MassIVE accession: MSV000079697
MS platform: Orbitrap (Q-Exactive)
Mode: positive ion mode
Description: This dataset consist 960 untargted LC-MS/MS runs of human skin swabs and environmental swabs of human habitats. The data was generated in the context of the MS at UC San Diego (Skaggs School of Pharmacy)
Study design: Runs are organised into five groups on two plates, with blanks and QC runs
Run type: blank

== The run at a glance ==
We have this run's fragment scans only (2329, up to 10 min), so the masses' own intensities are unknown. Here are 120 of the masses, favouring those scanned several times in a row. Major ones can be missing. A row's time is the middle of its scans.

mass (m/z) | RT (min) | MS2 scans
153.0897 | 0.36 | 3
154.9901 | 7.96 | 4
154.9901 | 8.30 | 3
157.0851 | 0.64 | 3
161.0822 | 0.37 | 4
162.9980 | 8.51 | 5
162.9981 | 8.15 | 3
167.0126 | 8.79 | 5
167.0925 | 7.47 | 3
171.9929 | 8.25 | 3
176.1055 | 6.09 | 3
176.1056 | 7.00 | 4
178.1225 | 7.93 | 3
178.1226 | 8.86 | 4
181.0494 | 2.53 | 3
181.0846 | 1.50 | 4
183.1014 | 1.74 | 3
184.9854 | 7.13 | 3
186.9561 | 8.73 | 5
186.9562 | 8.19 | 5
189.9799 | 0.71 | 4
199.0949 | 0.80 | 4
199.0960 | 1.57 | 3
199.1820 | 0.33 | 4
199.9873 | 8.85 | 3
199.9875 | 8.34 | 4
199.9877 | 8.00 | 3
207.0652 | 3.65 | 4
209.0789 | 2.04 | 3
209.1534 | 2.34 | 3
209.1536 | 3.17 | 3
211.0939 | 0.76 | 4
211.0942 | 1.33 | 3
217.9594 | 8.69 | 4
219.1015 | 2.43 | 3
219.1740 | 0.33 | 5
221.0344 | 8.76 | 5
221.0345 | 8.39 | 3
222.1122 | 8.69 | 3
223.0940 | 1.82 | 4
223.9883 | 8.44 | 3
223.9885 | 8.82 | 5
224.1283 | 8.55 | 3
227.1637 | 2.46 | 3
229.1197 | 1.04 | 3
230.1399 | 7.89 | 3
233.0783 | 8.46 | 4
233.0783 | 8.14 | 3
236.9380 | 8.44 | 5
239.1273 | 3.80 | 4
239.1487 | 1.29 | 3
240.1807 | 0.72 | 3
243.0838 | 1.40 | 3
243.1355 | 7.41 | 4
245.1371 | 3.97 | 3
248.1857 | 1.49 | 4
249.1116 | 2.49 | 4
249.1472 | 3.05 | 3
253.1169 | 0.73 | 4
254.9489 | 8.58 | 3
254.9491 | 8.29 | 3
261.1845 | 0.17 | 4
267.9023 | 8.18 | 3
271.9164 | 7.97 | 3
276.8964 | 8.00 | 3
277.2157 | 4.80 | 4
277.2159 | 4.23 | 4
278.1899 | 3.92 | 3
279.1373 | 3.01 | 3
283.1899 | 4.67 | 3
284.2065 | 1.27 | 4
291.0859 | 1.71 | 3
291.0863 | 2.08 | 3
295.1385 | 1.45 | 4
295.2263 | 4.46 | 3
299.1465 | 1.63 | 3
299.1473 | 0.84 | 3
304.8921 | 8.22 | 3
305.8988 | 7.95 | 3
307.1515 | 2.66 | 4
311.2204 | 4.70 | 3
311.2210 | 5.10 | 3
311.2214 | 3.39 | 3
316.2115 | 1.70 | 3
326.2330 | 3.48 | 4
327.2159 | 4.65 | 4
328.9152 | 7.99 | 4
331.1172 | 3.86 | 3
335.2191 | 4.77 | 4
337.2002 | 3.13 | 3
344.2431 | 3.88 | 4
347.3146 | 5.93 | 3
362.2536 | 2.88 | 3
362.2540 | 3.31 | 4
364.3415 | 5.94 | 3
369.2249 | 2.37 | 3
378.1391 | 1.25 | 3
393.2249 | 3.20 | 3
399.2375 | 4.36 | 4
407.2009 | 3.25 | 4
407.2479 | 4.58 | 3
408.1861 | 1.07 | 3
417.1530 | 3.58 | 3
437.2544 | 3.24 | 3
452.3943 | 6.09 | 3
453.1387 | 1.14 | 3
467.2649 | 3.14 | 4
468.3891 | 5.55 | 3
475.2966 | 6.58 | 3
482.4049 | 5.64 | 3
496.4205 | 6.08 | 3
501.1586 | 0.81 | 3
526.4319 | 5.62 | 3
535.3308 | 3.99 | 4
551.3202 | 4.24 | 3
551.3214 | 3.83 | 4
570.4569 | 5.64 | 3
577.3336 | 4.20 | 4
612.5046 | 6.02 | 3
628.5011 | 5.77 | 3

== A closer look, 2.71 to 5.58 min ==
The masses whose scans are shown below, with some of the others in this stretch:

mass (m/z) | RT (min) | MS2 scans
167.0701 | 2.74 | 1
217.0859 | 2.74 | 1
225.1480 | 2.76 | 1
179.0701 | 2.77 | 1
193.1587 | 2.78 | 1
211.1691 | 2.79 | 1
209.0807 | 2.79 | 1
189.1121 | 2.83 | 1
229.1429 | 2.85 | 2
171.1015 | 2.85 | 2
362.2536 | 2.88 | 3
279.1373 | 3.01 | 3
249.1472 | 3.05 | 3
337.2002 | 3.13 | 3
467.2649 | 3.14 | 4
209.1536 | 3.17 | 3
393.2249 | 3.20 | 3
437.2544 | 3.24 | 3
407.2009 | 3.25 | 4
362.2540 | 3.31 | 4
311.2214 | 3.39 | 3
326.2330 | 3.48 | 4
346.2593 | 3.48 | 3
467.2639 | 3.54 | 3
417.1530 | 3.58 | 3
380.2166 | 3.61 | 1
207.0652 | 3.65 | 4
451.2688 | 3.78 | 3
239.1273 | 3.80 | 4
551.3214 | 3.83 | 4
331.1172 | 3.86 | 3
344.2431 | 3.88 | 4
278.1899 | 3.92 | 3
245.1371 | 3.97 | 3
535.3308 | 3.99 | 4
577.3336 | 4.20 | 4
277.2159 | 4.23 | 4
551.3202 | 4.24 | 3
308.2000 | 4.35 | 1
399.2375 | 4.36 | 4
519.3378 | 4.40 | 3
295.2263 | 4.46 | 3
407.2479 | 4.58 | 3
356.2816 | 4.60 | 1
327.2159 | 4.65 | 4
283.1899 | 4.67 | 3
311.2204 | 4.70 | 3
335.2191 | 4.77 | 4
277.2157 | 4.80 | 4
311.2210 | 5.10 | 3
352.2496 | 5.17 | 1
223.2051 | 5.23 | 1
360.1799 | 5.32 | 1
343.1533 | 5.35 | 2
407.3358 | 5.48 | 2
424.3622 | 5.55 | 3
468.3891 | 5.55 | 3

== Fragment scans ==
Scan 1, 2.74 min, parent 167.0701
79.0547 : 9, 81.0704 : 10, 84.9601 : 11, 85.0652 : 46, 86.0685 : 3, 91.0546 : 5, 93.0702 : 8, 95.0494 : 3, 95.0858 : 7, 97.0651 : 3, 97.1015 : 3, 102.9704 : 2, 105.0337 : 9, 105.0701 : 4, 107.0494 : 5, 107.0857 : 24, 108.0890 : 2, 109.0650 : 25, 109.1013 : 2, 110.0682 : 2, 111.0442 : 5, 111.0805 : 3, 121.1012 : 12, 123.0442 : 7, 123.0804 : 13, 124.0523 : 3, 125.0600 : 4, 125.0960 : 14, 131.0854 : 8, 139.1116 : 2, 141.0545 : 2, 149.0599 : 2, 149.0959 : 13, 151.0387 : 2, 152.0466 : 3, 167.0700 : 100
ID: Ion formula C9H11O3+; adduct and structure open. Confidence 1.00.
Assigned peaks: m/z 167.0700 precursor; m/z 151.0387 C8H7O3+; m/z 149.0599 C9H9O2+; m/z 141.0545 C7H9O3+; m/z 125.0600 C7H9O2+; m/z 123.0442 C7H7O2+; m/z 111.0805 C7H11O+; m/z 111.0442 C6H7O2+; m/z 109.0650 C7H9O+; m/z 107.0494 C7H7O+; m/z 105.0701 C8H9+; m/z 105.0337 C7H5O+; m/z 97.0651 C6H9O+; m/z 95.0858 C7H11+; m/z 95.0494 C6H7O+; m/z 93.0702 C7H9+; m/z 91.0546 C7H7+; m/z 85.0652 C5H9O+; m/z 81.0704 C6H9+; m/z 79.0547 C6H7+

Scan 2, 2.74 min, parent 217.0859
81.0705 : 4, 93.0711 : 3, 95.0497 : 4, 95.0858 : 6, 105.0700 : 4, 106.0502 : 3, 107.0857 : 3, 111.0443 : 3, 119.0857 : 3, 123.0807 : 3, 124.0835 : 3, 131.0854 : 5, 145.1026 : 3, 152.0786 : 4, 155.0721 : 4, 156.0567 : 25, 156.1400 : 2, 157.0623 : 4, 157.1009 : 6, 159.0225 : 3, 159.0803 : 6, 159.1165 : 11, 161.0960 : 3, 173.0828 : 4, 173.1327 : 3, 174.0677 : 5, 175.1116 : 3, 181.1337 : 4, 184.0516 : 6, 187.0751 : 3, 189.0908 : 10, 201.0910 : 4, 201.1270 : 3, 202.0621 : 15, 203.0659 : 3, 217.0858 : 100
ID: Ion formula C13H13O3+; adduct and structure open. Confidence 1.00.
Assigned peaks: m/z 217.0858 precursor; m/z 202.0621 C12H10O3+•; m/z 189.0908 C12H13O2+; m/z 187.0751 C12H11O2+; m/z 184.0516 C12H8O2+•; m/z 174.0677 C11H10O2+•; m/z 161.0960 C11H13O+; m/z 159.0803 C11H11O+; m/z 156.0567 C11H8O+•; m/z 131.0854 C10H11+; m/z 119.0857 C9H11+; m/z 111.0443 C6H7O2+; m/z 105.0700 C8H9+; m/z 95.0497 C6H7O+; m/z 81.0705 C6H9+

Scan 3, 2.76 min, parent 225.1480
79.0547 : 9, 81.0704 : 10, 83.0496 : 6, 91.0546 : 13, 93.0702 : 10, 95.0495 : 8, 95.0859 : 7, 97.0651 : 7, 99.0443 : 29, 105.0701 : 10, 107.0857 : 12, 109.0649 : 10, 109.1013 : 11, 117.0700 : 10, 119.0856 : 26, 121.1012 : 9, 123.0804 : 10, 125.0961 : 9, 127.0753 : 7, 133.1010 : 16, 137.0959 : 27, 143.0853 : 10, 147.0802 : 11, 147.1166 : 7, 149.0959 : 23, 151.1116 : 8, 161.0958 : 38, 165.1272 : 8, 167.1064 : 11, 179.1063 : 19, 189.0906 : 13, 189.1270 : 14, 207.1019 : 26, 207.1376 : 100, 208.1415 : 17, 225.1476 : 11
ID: Ion formula C13H21O3+; adduct and structure open. Confidence 1.00.
Assigned peaks: m/z 225.1476 precursor; m/z 207.1376 C13H19O2+; m/z 189.1270 C13H17O+; m/z 179.1063 C11H15O2+; m/z 167.1064 C10H15O2+; m/z 165.1272 C11H17O+; m/z 161.0958 C11H13O+; m/z 151.1116 C10H15O+; m/z 149.0959 C10H13O+; m/z 147.1166 C11H15+; m/z 147.0802 C10H11O+; m/z 143.0853 C11H11+; m/z 137.0959 C9H13O+; m/z 133.1010 C10H13+; m/z 127.0753 C7H11O2+; m/z 119.0856 C9H11+; m/z 117.0700 C9H9+; m/z 109.1013 C8H13+; m/z 109.0649 C7H9O+; m/z 107.0857 C8H11+; m/z 105.0701 C8H9+; m/z 99.0443 C5H7O2+; m/z 97.0651 C6H9O+; m/z 95.0859 C7H11+; m/z 95.0495 C6H7O+; m/z 93.0702 C7H9+; m/z 91.0546 C7H7+; m/z 83.0496 C5H7O+; m/z 81.0704 C6H9+; m/z 79.0547 C6H7+

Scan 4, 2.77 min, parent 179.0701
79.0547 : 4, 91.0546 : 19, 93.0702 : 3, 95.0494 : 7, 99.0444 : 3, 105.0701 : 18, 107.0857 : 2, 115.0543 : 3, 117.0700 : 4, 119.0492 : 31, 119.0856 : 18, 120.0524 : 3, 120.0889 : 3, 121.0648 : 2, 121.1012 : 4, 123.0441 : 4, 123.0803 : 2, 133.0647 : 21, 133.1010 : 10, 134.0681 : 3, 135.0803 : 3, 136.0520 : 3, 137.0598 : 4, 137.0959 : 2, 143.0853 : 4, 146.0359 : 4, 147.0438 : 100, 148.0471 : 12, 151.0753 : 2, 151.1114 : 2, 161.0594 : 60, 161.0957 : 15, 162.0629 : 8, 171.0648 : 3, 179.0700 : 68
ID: [M+H]+ of C10H10O3. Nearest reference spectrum Coniferyl aldehyde, COc1cc(C=CC=O)ccc1O; the fit is partial, so an isomer is as likely. Belongs to Benzenoids / Phenols.
Assigned peaks: m/z 179.0700 precursor; m/z 161.0594 C10H9O2+; m/z 151.0753 C9H11O2+; m/z 147.0438 C9H7O2+; m/z 137.0598 C8H9O2+; m/z 133.0647 C9H9O+; m/z 123.0441 C7H7O2+; m/z 121.0648 C8H9O+; m/z 119.0492 C8H7O+; m/z 115.0543 C9H7+; m/z 105.0701 C8H9+; m/z 95.0494 C6H7O+; m/z 93.0702 C7H9+; m/z 91.0546 C7H7+; m/z 79.0547 C6H7+

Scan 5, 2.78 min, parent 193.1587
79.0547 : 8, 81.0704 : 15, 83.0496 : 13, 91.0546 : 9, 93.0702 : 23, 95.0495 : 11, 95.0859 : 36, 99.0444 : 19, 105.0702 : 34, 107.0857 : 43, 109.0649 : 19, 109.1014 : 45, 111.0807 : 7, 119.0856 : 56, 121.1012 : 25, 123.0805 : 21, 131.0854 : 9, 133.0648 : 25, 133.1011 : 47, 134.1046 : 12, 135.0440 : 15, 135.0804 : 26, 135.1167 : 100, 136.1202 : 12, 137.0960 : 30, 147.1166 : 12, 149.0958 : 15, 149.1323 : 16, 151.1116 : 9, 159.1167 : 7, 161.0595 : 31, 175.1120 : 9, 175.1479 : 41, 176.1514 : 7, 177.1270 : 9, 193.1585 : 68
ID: Ion formula C13H21O+; adduct and structure open. Confidence 1.00.
Assigned peaks: m/z 193.1585 precursor; m/z 177.1270 C12H17O+; m/z 175.1479 C13H19+; m/z 159.1167 C12H15+; m/z 151.1116 C10H15O+; m/z 149.1323 C11H17+; m/z 149.0958 C10H13O+; m/z 147.1166 C11H15+; m/z 137.0960 C9H13O+; m/z 135.1167 C10H15+; m/z 133.1011 C10H13+; m/z 131.0854 C10H11+; m/z 119.0856 C9H11+; m/z 111.0807 C7H11O+; m/z 109.1014 C8H13+; m/z 109.0649 C7H9O+; m/z 107.0857 C8H11+; m/z 105.0702 C8H9+; m/z 95.0859 C7H11+; m/z 95.0495 C6H7O+; m/z 93.0702 C7H9+; m/z 91.0546 C7H7+; m/z 83.0496 C5H7O+; m/z 81.0704 C6H9+; m/z 79.0547 C6H7+

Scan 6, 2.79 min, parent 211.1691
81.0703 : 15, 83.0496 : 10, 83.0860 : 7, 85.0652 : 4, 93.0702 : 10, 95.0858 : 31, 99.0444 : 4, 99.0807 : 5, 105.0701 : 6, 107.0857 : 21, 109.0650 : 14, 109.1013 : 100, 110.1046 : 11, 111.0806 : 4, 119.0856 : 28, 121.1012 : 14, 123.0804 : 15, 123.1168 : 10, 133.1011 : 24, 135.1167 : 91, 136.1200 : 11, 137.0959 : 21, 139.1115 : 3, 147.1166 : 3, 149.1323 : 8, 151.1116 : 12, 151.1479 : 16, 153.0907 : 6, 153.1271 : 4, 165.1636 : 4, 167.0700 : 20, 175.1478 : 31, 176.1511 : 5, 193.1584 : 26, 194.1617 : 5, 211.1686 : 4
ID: Ion formula C13H23O2+; adduct and structure open. Confidence 1.00.
Assigned peaks: m/z 211.1686 precursor; m/z 193.1584 C13H21O+; m/z 175.1478 C13H19+; m/z 153.1271 C10H17O+; m/z 153.0907 C9H13O2+; m/z 151.1479 C11H19+; m/z 151.1116 C10H15O+; m/z 149.1323 C11H17+; m/z 137.0959 C9H13O+; m/z 135.1167 C10H15+; m/z 133.1011 C10H13+; m/z 123.1168 C9H15+; m/z 111.0806 C7H11O+; m/z 109.1013 C8H13+; m/z 109.0650 C7H9O+; m/z 107.0857 C8H11+; m/z 105.0701 C8H9+; m/z 99.0807 C6H11O+; m/z 95.0858 C7H11+; m/z 93.0702 C7H9+; m/z 85.0652 C5H9O+; m/z 83.0860 C6H11+; m/z 83.0496 C5H7O+; m/z 81.0703 C6H9+

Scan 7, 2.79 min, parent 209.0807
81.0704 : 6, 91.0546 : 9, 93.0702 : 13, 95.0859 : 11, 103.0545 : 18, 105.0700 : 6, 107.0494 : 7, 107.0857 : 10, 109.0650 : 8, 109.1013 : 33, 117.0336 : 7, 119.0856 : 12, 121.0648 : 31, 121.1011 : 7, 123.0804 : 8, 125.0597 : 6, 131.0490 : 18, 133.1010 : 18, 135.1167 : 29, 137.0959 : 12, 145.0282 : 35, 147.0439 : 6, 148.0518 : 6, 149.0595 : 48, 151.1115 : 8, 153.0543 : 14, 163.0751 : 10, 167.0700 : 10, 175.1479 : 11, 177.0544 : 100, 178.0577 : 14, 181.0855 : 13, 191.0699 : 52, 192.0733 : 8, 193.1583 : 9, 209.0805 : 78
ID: Ion formula C11H13O4+; adduct and structure open. Confidence 1.00.
Assigned peaks: m/z 209.0805 precursor; m/z 191.0699 C11H11O3+; m/z 181.0855 C10H13O3+; m/z 177.0544 C10H9O3+; m/z 167.0700 C9H11O3+; m/z 163.0751 C10H11O2+; m/z 153.0543 C8H9O3+; m/z 149.0595 C9H9O2+; m/z 147.0439 C9H7O2+; m/z 145.0282 C9H5O2+; m/z 137.0959 C9H13O+; m/z 131.0490 C9H7O+; m/z 125.0597 C7H9O2+; m/z 121.0648 C8H9O+; m/z 119.0856 C9H11+; m/z 117.0336 C8H5O+; m/z 109.1013 C8H13+; m/z 109.0650 C7H9O+; m/z 107.0857 C8H11+; m/z 107.0494 C7H7O+; m/z 105.0700 C8H9+; m/z 103.0545 C8H7+; m/z 95.0859 C7H11+; m/z 93.0702 C7H9+; m/z 91.0546 C7H7+; m/z 81.0704 C6H9+

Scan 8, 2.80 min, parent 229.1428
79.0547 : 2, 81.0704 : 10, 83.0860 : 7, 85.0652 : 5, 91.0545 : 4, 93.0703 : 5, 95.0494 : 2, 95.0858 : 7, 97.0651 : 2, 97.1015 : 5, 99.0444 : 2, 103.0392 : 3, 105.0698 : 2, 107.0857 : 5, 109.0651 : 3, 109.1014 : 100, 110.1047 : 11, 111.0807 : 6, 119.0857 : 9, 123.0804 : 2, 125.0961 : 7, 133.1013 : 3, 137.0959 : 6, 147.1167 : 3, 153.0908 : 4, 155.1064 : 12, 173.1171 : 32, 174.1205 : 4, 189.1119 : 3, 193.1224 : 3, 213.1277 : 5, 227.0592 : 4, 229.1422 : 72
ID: Likely formula C12H20O4 ([M+H]+, ion C12H21O4+). Confidence 0.93.
Assigned peaks: m/z 229.1422 precursor; m/z 173.1171 C9H17O3+; m/z 155.1064 C9H15O2+; m/z 153.0908 C9H13O2+; m/z 137.0959 C9H13O+; m/z 119.0857 C9H11+; m/z 111.0807 C7H11O+; m/z 109.1014 C8H13+; m/z 107.0857 C8H11+; m/z 97.1015 C7H13+; m/z 95.0858 C7H11+; m/z 93.0703 C7H9+; m/z 91.0545 C7H7+; m/z 85.0652 C5H9O+; m/z 83.0860 C6H11+; m/z 81.0704 C6H9+

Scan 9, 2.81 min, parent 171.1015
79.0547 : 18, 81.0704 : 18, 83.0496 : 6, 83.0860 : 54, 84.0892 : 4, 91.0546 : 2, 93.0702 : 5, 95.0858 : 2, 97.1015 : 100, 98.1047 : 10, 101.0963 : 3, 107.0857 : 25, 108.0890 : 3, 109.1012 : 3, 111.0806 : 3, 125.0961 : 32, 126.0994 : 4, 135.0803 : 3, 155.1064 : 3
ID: Ion formula C9H15O3+; adduct and structure open. Confidence 1.00.
Assigned peaks: m/z 107.0857 C8H11+; m/z 97.1015 C7H13+; m/z 93.0702 C7H9+; m/z 83.0860 C6H11+; m/z 83.0496 C5H7O+; m/z 81.0704 C6H9+; m/z 79.0547 C6H7+

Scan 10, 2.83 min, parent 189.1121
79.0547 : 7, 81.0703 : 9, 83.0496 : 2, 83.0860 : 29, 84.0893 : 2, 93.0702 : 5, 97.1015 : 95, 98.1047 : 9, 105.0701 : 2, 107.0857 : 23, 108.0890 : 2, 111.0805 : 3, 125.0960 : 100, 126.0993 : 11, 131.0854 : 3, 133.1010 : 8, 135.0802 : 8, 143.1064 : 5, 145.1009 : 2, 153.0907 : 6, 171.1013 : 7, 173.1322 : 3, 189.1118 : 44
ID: Level 2: Azelaic acid | C9H16O4 | [M+H]+ | O=C(O)CCCCCCCC(=O)O. (Fatty Acyls).
Assigned peaks: m/z 189.1118 precursor; m/z 171.1013 C9H15O3+; m/z 153.0907 C9H13O2+; m/z 143.1064 C8H15O2+; m/z 111.0805 C7H11O+; m/z 107.0857 C8H11+; m/z 97.1015 C7H13+; m/z 93.0702 C7H9+; m/z 83.0860 C6H11+; m/z 83.0496 C5H7O+; m/z 81.0703 C6H9+; m/z 79.0547 C6H7+

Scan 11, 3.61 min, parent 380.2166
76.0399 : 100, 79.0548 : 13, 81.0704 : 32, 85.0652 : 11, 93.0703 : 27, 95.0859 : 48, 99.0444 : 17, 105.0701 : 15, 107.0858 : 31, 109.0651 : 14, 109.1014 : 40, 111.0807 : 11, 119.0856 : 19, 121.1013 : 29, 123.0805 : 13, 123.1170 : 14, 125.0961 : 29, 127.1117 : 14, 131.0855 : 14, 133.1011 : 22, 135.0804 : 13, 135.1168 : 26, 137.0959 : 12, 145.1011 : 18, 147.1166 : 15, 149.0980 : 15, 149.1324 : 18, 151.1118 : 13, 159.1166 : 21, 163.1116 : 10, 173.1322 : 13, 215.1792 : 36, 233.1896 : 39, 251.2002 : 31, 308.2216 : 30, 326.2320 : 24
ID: Small ions: 173.1322 C13H17+, 159.1166 C12H15+, 151.1118 C10H15O+, 149.1324 C11H17+, 147.1166 C11H15+, 145.1011 C11H13+, 135.1168 C10H15+, 133.1011 C10H13+, 131.0855 C10H11+, 127.1117 C8H15O+, 123.1170 C9H15+, 119.0856 C9H11+, 111.0807 C7H11O+, 109.1014 C8H13+, 109.0651 C7H9O+, 107.0858 C8H11+, 105.0701 C8H9+, 99.0444 C5H7O2+, 95.0859 C7H11+, 93.0703 C7H9+, 85.0652 C5H9O+, 81.0704 C6H9+, 79.0548 C6H7+, 76.0399 C2H6NO2+. Ranked ion formulas (unconfirmed): C19H30N3O5+, score 0.11.

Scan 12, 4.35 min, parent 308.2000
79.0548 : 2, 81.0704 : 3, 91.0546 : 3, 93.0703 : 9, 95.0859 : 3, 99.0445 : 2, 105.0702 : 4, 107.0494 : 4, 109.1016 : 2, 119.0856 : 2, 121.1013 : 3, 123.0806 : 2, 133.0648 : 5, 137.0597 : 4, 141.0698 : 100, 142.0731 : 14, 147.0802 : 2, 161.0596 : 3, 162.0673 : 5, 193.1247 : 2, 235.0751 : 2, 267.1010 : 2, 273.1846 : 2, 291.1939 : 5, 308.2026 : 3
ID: Best ion formula, uncertain: C21H26NO+. Confidence 0.78. Likely class: Naphthalenes.
Assigned peaks: m/z 308.2026 precursor; m/z 141.0698 C11H9+; m/z 133.0648 C9H9O+; m/z 93.0703 C7H9+

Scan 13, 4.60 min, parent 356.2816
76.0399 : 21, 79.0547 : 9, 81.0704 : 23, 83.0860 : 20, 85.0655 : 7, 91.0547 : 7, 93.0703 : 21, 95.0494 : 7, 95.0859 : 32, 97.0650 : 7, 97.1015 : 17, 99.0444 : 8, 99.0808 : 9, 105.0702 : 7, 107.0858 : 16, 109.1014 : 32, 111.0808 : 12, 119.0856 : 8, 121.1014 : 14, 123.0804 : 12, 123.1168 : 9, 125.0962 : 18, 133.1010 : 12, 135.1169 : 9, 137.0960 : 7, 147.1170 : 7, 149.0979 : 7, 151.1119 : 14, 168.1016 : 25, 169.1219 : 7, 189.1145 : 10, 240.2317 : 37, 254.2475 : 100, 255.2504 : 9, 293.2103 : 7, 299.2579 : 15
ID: Small ions: 151.1119 C10H15O+, 147.1170 C11H15+, 137.0960 C9H13O+, 135.1169 C10H15+, 133.1010 C10H13+, 123.1168 C9H15+, 119.0856 C9H11+, 111.0808 C7H11O+, 109.1014 C8H13+, 107.0858 C8H11+, 105.0702 C8H9+, 99.0808 C6H11O+, 99.0444 C5H7O2+, 97.1015 C7H13+, 97.0650 C6H9O+, 95.0859 C7H11+, 95.0494 C6H7O+, 93.0703 C7H9+, 91.0547 C7H7+, 85.0655 C5H9O+, 83.0860 C6H11+, 81.0704 C6H9+, 79.0547 C6H7+, 76.0399 C2H6NO2+.

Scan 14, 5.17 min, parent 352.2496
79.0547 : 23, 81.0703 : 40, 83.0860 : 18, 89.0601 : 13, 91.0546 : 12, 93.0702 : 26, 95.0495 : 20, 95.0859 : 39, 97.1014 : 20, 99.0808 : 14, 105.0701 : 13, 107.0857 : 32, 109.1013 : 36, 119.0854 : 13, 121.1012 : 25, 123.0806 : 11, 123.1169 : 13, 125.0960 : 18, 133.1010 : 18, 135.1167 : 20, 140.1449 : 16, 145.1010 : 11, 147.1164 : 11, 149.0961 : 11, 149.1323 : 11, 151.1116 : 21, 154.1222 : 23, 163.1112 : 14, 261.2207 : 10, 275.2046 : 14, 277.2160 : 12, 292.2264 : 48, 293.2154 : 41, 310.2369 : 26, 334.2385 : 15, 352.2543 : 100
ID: Losses from the precursor: H2O to 334.2385. Small ions: 151.1116 C10H15O+, 149.1323 C11H17+, 149.0961 C10H13O+, 147.1164 C11H15+, 145.1010 C11H13+, 135.1167 C10H15+, 133.1010 C10H13+, 123.1169 C9H15+, 119.0854 C9H11+, 109.1013 C8H13+, 107.0857 C8H11+, 105.0701 C8H9+, 99.0808 C6H11O+, 97.1014 C7H13+, 95.0859 C7H11+, 95.0495 C6H7O+, 93.0702 C7H9+, 91.0546 C7H7+, 89.0601 C4H9O2+, 83.0860 C6H11+, 81.0703 C6H9+, 79.0547 C6H7+.

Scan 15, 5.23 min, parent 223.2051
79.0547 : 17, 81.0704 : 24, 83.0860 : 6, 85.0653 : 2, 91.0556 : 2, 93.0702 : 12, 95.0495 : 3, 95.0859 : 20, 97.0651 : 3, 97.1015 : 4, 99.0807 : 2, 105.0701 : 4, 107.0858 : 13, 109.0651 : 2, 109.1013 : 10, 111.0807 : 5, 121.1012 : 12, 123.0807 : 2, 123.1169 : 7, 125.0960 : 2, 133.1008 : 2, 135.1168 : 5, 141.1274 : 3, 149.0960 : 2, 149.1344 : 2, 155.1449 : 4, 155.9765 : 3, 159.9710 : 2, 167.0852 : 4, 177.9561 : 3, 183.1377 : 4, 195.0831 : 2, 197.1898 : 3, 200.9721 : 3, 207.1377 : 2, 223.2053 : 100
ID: Likely formula C15H26O ([M+H]+, ion C15H27O+). Confidence 0.74.
Chance of each structure for C15H26O [M+H]+: nerolidol, C=CC(C)(O)CCC=C(C)CCC=C(C)C (0.09); Bisabolol, CC(C)=CCCC(C)(O)C1CC=C(C)CC1 (0.05); something else (0.86)
Assigned peaks: m/z 223.2053 precursor; m/z 197.1898 C13H25O+; m/z 141.1274 C9H17O+; m/z 135.1168 C10H15+; m/z 123.1169 C9H15+; m/z 111.0807 C7H11O+; m/z 109.1013 C8H13+; m/z 109.0651 C7H9O+; m/z 107.0858 C8H11+; m/z 105.0701 C8H9+; m/z 99.0807 C6H11O+; m/z 97.1015 C7H13+; m/z 97.0651 C6H9O+; m/z 95.0859 C7H11+; m/z 95.0495 C6H7O+; m/z 93.0702 C7H9+; m/z 85.0653 C5H9O+; m/z 83.0860 C6H11+; m/z 81.0704 C6H9+; m/z 79.0547 C6H7+

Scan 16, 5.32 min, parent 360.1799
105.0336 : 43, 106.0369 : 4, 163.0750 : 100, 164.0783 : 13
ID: [M+NH4]+ of C20H22O5; best candidate, uncertain: Di(propylene glycol) dibenzoate, CC(COCC(C)OC(=O)c1ccccc1)OC(=O)c1ccccc1. Confidence 0.63. Likely class: Benzene and substituted derivatives.
Chance of each structure for C20H22O5 [M+NH4]+: Di(propylene glycol) dibenzoate, CC(COCC(C)OC(=O)c1ccccc1)OC(=O)c1ccccc1 (0.63); 2-(2-benzoyloxypropoxy)propyl benzoate, CC(COC(=O)c1ccccc1)OCC(C)OC(=O)c1ccccc1 (0.14); 2-(1-benzoyloxypropan-2-yloxy)propyl benzoate, CC(COC(=O)c1ccccc1)OC(C)COC(=O)c1ccccc1 (0.06); 3-(3-benzoyloxypropoxy)propyl benzoate, O=C(OCCCOCCCOC(=O)c1ccccc1)c1ccccc1 (0.04); something else (0.13)
Assigned peaks: m/z 163.0750 C10H11O2+; m/z 105.0336 C7H5O+

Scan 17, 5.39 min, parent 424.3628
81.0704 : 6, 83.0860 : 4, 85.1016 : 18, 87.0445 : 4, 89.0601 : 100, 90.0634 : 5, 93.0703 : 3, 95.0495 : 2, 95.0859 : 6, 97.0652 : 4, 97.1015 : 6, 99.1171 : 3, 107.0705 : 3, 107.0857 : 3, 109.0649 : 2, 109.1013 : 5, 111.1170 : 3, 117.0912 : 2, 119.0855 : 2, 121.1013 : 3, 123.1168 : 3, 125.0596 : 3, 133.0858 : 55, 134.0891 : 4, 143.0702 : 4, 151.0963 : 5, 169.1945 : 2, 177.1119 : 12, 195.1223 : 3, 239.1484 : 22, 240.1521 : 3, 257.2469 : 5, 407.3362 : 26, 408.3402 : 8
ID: Likely Laureth-5, CCCCCCCCCCCCOCCOCCOCCOCCOCCO or a close isomer (C22H46O6, [M+NH4]+). Confidence 0.72. Likely class: Organooxygen compounds.
Assigned peaks: m/z 407.3362 C22H47O6+; m/z 239.1484 C10H23O6+; m/z 151.0963 C6H15O4+; m/z 109.1013 C8H13+; m/z 97.1015 C7H13+; m/z 97.0652 C6H9O+; m/z 95.0859 C7H11+; m/z 87.0445 C4H7O2+; m/z 85.1016 C6H13+; m/z 83.0860 C6H11+; m/z 81.0704 C6H9+

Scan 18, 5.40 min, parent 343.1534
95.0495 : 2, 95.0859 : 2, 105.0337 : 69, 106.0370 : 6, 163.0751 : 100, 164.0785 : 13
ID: Elutes with scan 16, and the two masses fit one molecule, C20H22O5, as [M+NH4]+ there and [M+H]+ here. That would make the ion C20H23O5+.
Assigned peaks: m/z 163.0751 C10H11O2+; m/z 105.0337 C7H5O+

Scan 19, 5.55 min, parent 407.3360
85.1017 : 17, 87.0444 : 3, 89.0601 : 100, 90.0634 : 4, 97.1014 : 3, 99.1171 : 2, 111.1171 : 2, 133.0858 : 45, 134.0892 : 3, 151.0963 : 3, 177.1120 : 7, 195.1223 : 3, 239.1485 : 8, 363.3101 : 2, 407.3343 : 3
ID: Comes out with scan 17, and the two masses fit one molecule, C22H46O6, as [M+NH4]+ there and [M+H]+ here. [M+H]+ of C22H46O6. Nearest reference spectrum Laureth-5, CCCCCCCCCCCCOCCOCCOCCOCCOCCO; the fit is partial, so an isomer is as likely. Chain, branch and double-bond positions are not determined. (Organic oxygen compounds > Organooxygen compounds).
Assigned peaks: m/z 407.3343 precursor; m/z 239.1485 C10H23O6+; m/z 195.1223 C8H19O5+; m/z 151.0963 C6H15O4+; m/z 111.1171 C8H15+; m/z 99.1171 C7H15+; m/z 97.1014 C7H13+; m/z 85.1017 C6H13+

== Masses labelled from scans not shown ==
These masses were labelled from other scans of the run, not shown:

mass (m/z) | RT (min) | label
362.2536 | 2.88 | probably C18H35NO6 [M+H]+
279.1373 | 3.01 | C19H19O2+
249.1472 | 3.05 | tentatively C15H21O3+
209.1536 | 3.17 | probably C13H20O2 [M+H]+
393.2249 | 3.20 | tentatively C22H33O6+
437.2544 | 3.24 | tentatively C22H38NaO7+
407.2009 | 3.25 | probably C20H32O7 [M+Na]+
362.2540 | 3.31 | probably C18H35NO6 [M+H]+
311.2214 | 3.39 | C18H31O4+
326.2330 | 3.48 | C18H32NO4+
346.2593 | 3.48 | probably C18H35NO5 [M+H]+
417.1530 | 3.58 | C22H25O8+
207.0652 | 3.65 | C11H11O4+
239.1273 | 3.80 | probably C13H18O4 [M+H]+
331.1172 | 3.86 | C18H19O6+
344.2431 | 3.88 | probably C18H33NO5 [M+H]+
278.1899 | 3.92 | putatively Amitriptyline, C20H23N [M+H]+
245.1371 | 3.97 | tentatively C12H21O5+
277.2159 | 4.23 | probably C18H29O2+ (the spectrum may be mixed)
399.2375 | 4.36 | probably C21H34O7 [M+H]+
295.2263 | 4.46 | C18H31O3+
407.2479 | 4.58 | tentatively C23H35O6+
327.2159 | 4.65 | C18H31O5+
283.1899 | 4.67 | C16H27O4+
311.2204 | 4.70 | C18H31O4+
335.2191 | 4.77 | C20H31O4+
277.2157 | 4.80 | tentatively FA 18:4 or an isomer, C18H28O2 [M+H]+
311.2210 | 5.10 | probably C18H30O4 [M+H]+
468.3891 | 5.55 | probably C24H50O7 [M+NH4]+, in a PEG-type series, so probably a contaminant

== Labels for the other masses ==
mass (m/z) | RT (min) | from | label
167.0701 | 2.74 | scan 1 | C9H11O3+
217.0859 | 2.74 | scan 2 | C13H13O3+
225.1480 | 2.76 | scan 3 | C13H21O3+
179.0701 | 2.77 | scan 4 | tentatively Coniferyl aldehyde or an isomer, C10H10O3 [M+H]+
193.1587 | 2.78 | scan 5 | C13H21O+
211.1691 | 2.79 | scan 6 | C13H23O2+
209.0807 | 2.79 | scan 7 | C11H13O4+
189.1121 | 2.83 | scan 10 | putatively Azelaic acid, C9H16O4 [M+H]+
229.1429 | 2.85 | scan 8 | probably C12H20O4 [M+H]+
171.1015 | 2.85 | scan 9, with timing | probably [M+H-H2O]+ of the molecule that gives 189.1121 (putatively Azelaic acid)
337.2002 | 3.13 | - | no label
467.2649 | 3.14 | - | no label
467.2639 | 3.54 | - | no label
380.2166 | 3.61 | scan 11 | no label
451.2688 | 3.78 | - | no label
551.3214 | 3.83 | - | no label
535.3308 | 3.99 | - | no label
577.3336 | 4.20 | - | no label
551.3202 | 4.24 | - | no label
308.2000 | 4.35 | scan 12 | tentatively C21H26NO+
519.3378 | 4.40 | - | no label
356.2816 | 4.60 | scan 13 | no label
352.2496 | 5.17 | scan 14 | no label
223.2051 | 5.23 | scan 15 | probably C15H26O [M+H]+
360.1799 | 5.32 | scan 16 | tentatively Di(propylene glycol) dibenzoate, C20H22O5 [M+NH4]+, usually a lab contaminant
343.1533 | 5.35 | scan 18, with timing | probably [M+H]+ of the molecule that gives 360.1799 (tentatively Di(propylene glycol) dibenzoate), usually a lab contaminant
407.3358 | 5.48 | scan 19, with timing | probably [M+H]+ of the molecule that gives 424.3622 (likely Laureth-5 or an isomer), usually a lab contaminant
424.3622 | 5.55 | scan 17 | likely Laureth-5 or an isomer, C22H46O6 [M+NH4]+, usually a lab contaminant

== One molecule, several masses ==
- At 2.83 min, 2 masses probably come from one molecule, putatively Azelaic acid (C9H16O4): 189.1121 [M+H]+ and 171.1015 [M+H-H2O]+.
- At 5.32 min, 2 masses probably come from one molecule, tentatively Di(propylene glycol) dibenzoate (C20H22O5), usually a lab contaminant: 360.1799 [M+NH4]+ and 343.1533 [M+H]+.
- At 5.55 min, 2 masses probably come from one molecule, likely Laureth-5 or an isomer (C22H46O6), usually a lab contaminant: 424.3622 [M+NH4]+ and 407.3358 [M+H]+.